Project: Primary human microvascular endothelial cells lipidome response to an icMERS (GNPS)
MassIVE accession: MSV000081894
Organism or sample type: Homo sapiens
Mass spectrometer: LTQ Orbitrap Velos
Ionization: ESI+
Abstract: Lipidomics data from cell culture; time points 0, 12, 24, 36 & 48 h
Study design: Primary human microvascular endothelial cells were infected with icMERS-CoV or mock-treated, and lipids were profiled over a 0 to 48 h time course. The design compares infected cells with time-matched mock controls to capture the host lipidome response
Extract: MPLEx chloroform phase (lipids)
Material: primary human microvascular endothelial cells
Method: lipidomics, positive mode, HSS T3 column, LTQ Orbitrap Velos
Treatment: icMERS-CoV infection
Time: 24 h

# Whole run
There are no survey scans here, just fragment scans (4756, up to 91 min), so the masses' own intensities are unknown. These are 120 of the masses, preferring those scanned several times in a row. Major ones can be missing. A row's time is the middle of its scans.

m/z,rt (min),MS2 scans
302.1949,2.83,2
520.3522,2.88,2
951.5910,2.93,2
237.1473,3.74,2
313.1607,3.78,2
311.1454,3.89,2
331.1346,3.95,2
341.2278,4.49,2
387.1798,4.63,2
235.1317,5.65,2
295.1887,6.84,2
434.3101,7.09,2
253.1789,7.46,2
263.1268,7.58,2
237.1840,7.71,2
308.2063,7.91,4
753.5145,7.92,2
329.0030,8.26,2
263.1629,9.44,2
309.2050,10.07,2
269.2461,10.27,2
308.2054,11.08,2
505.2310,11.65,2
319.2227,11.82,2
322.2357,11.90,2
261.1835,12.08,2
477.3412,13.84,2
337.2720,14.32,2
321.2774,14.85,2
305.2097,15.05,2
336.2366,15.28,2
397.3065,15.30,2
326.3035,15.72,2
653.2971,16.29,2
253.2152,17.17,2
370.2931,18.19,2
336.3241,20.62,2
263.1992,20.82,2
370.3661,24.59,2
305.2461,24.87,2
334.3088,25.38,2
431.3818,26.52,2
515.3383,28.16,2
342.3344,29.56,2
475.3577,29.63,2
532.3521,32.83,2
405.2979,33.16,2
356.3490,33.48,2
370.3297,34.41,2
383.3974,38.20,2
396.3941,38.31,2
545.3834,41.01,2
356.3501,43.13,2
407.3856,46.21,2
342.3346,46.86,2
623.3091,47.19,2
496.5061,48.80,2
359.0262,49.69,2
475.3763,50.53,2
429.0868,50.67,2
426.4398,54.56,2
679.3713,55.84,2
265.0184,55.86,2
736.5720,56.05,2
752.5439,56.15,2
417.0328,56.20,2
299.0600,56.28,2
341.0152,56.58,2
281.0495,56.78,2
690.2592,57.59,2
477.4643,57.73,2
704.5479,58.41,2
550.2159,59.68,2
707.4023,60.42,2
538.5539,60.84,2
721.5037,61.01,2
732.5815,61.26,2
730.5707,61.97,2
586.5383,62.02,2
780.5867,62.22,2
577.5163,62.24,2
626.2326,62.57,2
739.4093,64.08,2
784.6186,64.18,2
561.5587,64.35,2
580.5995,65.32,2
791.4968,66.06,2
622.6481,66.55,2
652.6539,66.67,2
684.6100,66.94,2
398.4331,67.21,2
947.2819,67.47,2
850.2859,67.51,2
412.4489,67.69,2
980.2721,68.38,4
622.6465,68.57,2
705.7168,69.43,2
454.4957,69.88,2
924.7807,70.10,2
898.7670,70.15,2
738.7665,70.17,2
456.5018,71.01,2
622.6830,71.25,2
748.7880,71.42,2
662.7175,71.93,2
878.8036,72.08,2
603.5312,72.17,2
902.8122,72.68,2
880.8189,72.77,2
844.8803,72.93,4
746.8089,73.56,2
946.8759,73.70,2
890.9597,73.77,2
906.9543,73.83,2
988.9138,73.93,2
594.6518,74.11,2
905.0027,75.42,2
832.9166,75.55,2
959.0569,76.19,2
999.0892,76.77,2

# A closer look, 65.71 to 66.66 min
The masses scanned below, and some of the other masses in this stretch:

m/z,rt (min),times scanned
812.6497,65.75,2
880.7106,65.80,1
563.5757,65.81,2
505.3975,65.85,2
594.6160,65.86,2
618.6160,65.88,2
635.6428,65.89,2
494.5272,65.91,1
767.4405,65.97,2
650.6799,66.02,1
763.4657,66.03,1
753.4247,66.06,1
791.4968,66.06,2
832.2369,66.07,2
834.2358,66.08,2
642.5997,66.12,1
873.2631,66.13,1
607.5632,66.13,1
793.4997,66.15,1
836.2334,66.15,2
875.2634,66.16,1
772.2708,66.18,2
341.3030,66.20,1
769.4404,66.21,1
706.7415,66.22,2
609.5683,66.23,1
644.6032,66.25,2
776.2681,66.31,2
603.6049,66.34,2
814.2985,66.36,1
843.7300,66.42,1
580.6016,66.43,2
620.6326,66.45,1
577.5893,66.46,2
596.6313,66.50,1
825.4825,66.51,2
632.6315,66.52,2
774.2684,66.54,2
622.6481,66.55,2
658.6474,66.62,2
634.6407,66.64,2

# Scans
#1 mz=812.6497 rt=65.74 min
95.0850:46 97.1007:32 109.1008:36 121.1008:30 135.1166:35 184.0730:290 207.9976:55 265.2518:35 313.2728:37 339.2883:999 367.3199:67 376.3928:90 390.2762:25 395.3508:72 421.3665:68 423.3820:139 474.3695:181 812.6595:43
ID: Ion C47H91NO7P+, likely [M+H]+ of C47H90NO7P; structure open. Estimated probability 0.99.
Fragment ions: 812.6595 = C47H91NO7P+ (precursor) | 474.3695 = C26H53NO4P+ | 423.3820 = C27H51O3+ | 421.3665 = C27H49O3+ | 395.3508 = C25H47O3+ | 376.3928 = C26H50N+ | 367.3199 = C23H43O3+ | 339.2883 = C21H39O3+ | 184.0730 = C5H15NO4P+ | 95.0850 = C7H11+

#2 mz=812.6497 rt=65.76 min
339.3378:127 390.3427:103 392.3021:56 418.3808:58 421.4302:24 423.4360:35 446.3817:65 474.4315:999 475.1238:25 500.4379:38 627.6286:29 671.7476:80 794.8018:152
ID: The ion is C47H91NO7P+. A better scan would help confirm this. Estimated probability 0.97.

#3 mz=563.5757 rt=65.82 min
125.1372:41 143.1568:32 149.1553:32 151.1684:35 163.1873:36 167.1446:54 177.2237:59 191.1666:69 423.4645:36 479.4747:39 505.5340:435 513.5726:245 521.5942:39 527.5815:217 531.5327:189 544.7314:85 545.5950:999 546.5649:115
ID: The ion is C38H75O2+. A better scan would help confirm this.

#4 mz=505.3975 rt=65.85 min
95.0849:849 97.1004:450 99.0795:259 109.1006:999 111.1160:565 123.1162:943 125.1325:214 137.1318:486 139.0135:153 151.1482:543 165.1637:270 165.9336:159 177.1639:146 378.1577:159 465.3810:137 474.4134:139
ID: Tentative formulas, best first: C30H53N2O4+ 0.89. Top candidate: [M+H]+ of C30H52N2O4. Under C30H53N2O4+: fragments: 177.1639 C13H21+, 165.1637 C12H21+, 151.1482 C11H19+, 139.0135 C5H3N2O3+, 137.1318 C10H17+, 125.1325 C9H17+, 123.1162 C9H15+, 111.1160 C8H15+, 109.1006 C8H13+, 99.0795 C6H11O+, 97.1004 C7H13+, 95.0849 C7H11+.

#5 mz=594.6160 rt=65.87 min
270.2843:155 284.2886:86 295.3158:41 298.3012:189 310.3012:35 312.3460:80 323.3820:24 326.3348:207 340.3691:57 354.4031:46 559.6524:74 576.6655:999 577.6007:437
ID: The ion is C39H80NO2+. A better scan would help confirm this. Some main peaks are unassigned, so the spectrum may be mixed.

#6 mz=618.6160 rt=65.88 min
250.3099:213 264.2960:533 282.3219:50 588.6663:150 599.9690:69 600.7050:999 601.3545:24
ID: Ion formula probably C41H80NO2+. A better scan would help confirm this. Some main peaks are unassigned, so the spectrum may be mixed.

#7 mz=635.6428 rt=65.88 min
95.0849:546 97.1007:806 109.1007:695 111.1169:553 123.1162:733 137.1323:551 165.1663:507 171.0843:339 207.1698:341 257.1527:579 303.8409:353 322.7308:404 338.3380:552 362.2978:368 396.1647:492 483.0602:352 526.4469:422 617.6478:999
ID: The ion is C41H83N2O2+. Another ion of the same compound would help confirm this.

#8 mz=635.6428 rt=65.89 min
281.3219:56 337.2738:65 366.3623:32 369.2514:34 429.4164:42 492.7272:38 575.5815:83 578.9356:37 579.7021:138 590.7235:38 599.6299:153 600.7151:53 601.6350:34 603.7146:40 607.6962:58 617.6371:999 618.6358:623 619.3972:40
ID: Reads as inorganic or metal-containing ion. Estimated probability 0.65.

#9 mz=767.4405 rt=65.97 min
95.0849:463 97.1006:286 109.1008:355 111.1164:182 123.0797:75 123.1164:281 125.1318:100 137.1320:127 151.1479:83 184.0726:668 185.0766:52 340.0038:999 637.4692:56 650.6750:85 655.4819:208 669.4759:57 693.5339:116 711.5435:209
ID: Small ions: 151.1479 C11H19+, 137.1320 C10H17+, 125.1318 C9H17+, 123.1164 C9H15+, 123.0797 C8H11O+, 111.1164 C8H15+, 109.1008 C8H13+, 97.1006 C7H13+, 95.0849 C7H11+.

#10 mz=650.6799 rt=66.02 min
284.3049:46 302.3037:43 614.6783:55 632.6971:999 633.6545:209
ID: Reads as inorganic or metal-containing ion. Estimated probability 0.65.

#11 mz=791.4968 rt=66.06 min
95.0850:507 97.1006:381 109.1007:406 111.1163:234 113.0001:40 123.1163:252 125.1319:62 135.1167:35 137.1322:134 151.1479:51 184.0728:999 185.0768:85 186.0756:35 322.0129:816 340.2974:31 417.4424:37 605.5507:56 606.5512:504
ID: Small ions: 151.1479 C11H19+, 137.1322 C10H17+, 125.1319 C9H17+, 123.1163 C9H15+, 111.1163 C8H15+, 109.1007 C8H13+, 97.1006 C7H13+, 95.0850 C7H11+.

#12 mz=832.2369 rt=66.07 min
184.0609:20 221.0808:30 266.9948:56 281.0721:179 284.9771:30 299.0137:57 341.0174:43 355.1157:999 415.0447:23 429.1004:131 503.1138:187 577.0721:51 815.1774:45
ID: Reads as siloxane background ion. A better scan would help confirm this. Estimated probability 0.93.

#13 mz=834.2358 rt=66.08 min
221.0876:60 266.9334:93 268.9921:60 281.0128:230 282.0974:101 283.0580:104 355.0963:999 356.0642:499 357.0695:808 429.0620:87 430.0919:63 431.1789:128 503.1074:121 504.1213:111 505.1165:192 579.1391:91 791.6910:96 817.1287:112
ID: Reads as siloxane background ion. A better scan would help confirm this. Estimated probability 0.93.

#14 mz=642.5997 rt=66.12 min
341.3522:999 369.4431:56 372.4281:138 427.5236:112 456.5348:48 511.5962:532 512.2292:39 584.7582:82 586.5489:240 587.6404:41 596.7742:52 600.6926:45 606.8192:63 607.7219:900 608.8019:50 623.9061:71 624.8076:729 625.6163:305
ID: Ion formula probably C39H80NO5+. Some main peaks are unassigned, so the spectrum may be mixed.

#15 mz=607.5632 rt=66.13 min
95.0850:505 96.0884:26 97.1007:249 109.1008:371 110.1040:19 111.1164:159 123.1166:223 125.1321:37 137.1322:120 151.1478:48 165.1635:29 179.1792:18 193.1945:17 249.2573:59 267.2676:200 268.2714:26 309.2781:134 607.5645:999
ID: The ion is C39H75O4+. Estimated probability 1.00.
Fragment ions: 607.5645 = C39H75O4+ (precursor) | 309.2781 = C20H37O2+ | 267.2676 = C18H35O+ | 249.2573 = C18H33+ | 165.1635 = C12H21+ | 151.1478 = C11H19+ | 137.1322 = C10H17+ | 125.1321 = C9H17+ | 123.1166 = C9H15+ | 111.1164 = C8H15+ | 109.1008 = C8H13+ | 97.1007 = C7H13+ | 95.0850 = C7H11+

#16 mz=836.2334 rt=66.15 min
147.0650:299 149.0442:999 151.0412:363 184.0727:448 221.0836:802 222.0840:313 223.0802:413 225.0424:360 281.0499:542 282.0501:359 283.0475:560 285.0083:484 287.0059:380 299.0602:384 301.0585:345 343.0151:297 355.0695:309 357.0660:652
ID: Small ions: 149.0442 C5H9O5+, 147.0650 C6H11O4+.

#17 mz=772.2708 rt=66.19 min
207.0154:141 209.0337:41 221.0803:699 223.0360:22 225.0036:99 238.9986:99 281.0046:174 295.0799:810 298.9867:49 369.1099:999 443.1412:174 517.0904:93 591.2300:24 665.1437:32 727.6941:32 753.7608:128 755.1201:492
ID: Reads as siloxane background ion. A better scan would help confirm this. Estimated probability 0.93.

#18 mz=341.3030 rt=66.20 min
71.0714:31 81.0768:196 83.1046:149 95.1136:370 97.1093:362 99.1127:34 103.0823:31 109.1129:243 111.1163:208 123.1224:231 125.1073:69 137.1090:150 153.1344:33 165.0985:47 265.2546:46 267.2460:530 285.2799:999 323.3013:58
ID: The ion is C21H41O3+. A better scan would help confirm this.

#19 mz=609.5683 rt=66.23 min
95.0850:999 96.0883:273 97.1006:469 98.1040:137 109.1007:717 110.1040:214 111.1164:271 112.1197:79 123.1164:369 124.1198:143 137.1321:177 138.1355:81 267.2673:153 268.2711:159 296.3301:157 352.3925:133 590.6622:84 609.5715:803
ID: Tentative formulas, best first: C41H73N2O+ 0.28. Small ions: 137.1321 C10H17+, 123.1164 C9H15+, 111.1164 C8H15+, 109.1007 C8H13+, 97.1006 C7H13+, 95.0850 C7H11+.

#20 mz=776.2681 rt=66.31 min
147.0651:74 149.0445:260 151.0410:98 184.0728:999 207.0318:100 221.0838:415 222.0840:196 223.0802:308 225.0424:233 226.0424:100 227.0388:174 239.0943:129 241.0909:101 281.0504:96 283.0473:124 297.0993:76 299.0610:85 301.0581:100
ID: Reads as siloxane background ion. A better scan would help confirm this. Estimated probability 0.93.

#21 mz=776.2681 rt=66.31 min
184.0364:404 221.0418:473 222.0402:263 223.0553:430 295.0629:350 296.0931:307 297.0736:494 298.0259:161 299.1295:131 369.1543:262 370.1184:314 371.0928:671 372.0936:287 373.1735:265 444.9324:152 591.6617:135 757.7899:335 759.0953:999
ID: Reads as siloxane background ion. A better scan would help confirm this. Estimated probability 0.93.

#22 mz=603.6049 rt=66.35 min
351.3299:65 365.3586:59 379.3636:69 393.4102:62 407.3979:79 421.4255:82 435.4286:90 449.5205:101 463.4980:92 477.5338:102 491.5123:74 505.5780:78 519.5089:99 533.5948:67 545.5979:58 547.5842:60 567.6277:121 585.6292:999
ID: Ion formula probably C41H79O2+. Another ion of the same compound would help confirm this. Some main peaks are unassigned, so the spectrum may be mixed.

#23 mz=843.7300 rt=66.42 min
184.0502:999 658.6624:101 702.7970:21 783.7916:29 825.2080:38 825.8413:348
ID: Ion formula probably C49H100N2O6P+. A better scan would help confirm this.

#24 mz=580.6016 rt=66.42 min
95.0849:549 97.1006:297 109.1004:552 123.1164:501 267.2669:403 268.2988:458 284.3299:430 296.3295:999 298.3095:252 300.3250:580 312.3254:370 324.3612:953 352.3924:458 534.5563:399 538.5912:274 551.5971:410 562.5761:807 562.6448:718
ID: Neutral losses: C2H2O to 538.5912. Small ions: 123.1164 C9H15+, 109.1004 C8H13+, 97.1006 C7H13+, 95.0849 C7H11+.

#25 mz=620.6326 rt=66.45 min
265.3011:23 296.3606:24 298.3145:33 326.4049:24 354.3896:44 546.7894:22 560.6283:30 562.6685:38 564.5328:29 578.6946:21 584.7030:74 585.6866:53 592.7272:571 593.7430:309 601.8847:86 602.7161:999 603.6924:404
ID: Reads as inorganic or metal-containing ion. Estimated probability 0.65.

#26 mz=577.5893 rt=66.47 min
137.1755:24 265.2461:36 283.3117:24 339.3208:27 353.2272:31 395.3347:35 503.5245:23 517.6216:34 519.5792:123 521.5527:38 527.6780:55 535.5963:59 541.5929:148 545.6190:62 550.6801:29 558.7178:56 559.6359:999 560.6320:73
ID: Ion formula probably C39H77O2+. A better scan would help confirm this.

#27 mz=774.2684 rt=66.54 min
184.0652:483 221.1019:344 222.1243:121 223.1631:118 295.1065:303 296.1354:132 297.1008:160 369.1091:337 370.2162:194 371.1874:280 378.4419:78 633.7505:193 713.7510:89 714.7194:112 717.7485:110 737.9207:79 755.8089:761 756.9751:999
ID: Reads as siloxane background ion. A better scan would help confirm this. Estimated probability 0.93.

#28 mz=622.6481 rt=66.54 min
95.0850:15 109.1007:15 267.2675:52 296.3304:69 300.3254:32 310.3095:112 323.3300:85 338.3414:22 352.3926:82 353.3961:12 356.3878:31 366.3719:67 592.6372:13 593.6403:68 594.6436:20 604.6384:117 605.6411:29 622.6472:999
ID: The ion is C41H84NO2+. Estimated probability 0.94.
Fragment ions: 622.6472 = C41H84NO2+ (precursor) | 604.6384 = C41H82NO+ loss of H2O | 592.6372 = C40H82NO+ loss of CH2O | 366.3719 = C24H48NO+ | 356.3878 = C23H50NO+ | 352.3926 = C24H50N+ | 338.3414 = C22H44NO+ | 323.3300 = C22H43O+ | 310.3095 = C20H40NO+ | 300.3254 = C19H42NO+ | 296.3304 = C20H42N+ | 267.2675 = C18H35O+ | 109.1007 = C8H13+ | 95.0850 = C7H11+

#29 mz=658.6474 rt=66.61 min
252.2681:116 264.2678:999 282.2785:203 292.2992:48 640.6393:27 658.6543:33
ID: Lipid: Cer 18:1;O2/26:1 (C44H85NO3, [M+H-H2O]+). Double-bond positions are not determined.
Fragment ions: 658.6543 = C44H84NO2+ (precursor) | 292.2992 = C20H38N+ | 282.2785 = C18H36NO+ | 264.2678 = C18H34N+ | 252.2681 = C17H34N+

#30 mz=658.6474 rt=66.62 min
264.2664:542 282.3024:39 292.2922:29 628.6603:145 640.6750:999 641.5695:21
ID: Fragments are those of a ceramide. Mass fits Cer 18:1;O2/26:1, C44H85NO3, as [M+H-H2O]+. Double-bond positions are not determined.

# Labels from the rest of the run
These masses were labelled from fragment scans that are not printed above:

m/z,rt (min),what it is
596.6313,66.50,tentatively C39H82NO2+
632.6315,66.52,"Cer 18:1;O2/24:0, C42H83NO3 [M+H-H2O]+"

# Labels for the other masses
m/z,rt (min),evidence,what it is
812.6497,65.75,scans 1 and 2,probably C47H90NO7P [M+H]+
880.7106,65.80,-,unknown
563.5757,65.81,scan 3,probably C38H75O2+
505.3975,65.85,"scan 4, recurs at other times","unknown (perhaps background, or a peak's tail)"
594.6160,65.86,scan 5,probably C39H80NO2+ (the spectrum may be mixed)
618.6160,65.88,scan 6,tentatively C41H80NO2+ (the spectrum may be mixed)
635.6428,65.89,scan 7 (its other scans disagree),probably C41H83N2O2+
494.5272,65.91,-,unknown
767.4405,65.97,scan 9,unknown
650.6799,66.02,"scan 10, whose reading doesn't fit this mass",unknown
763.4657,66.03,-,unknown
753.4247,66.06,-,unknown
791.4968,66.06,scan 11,unknown
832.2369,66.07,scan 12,probably a siloxane background ion
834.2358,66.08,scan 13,probably a siloxane background ion
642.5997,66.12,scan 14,tentatively C39H80NO5+ (the spectrum may be mixed)
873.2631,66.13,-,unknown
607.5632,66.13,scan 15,C39H75O4+
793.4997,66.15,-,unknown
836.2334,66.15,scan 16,unknown
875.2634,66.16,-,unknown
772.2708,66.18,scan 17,probably a siloxane background ion
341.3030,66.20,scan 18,probably C21H41O3+
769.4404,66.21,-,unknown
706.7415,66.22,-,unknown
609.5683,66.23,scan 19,unknown
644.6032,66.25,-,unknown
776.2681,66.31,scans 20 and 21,probably a siloxane background ion
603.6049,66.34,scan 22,tentatively C41H79O2+ (the spectrum may be mixed)
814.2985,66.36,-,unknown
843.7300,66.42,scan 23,tentatively C49H100N2O6P+
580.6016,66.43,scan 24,unknown
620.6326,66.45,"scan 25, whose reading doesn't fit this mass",unknown
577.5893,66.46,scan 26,tentatively C39H77O2+
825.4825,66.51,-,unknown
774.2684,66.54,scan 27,probably a siloxane background ion
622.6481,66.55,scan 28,C41H84NO2+
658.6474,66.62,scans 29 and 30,"Cer 18:1;O2/26:1, C44H85NO3 [M+H-H2O]+"
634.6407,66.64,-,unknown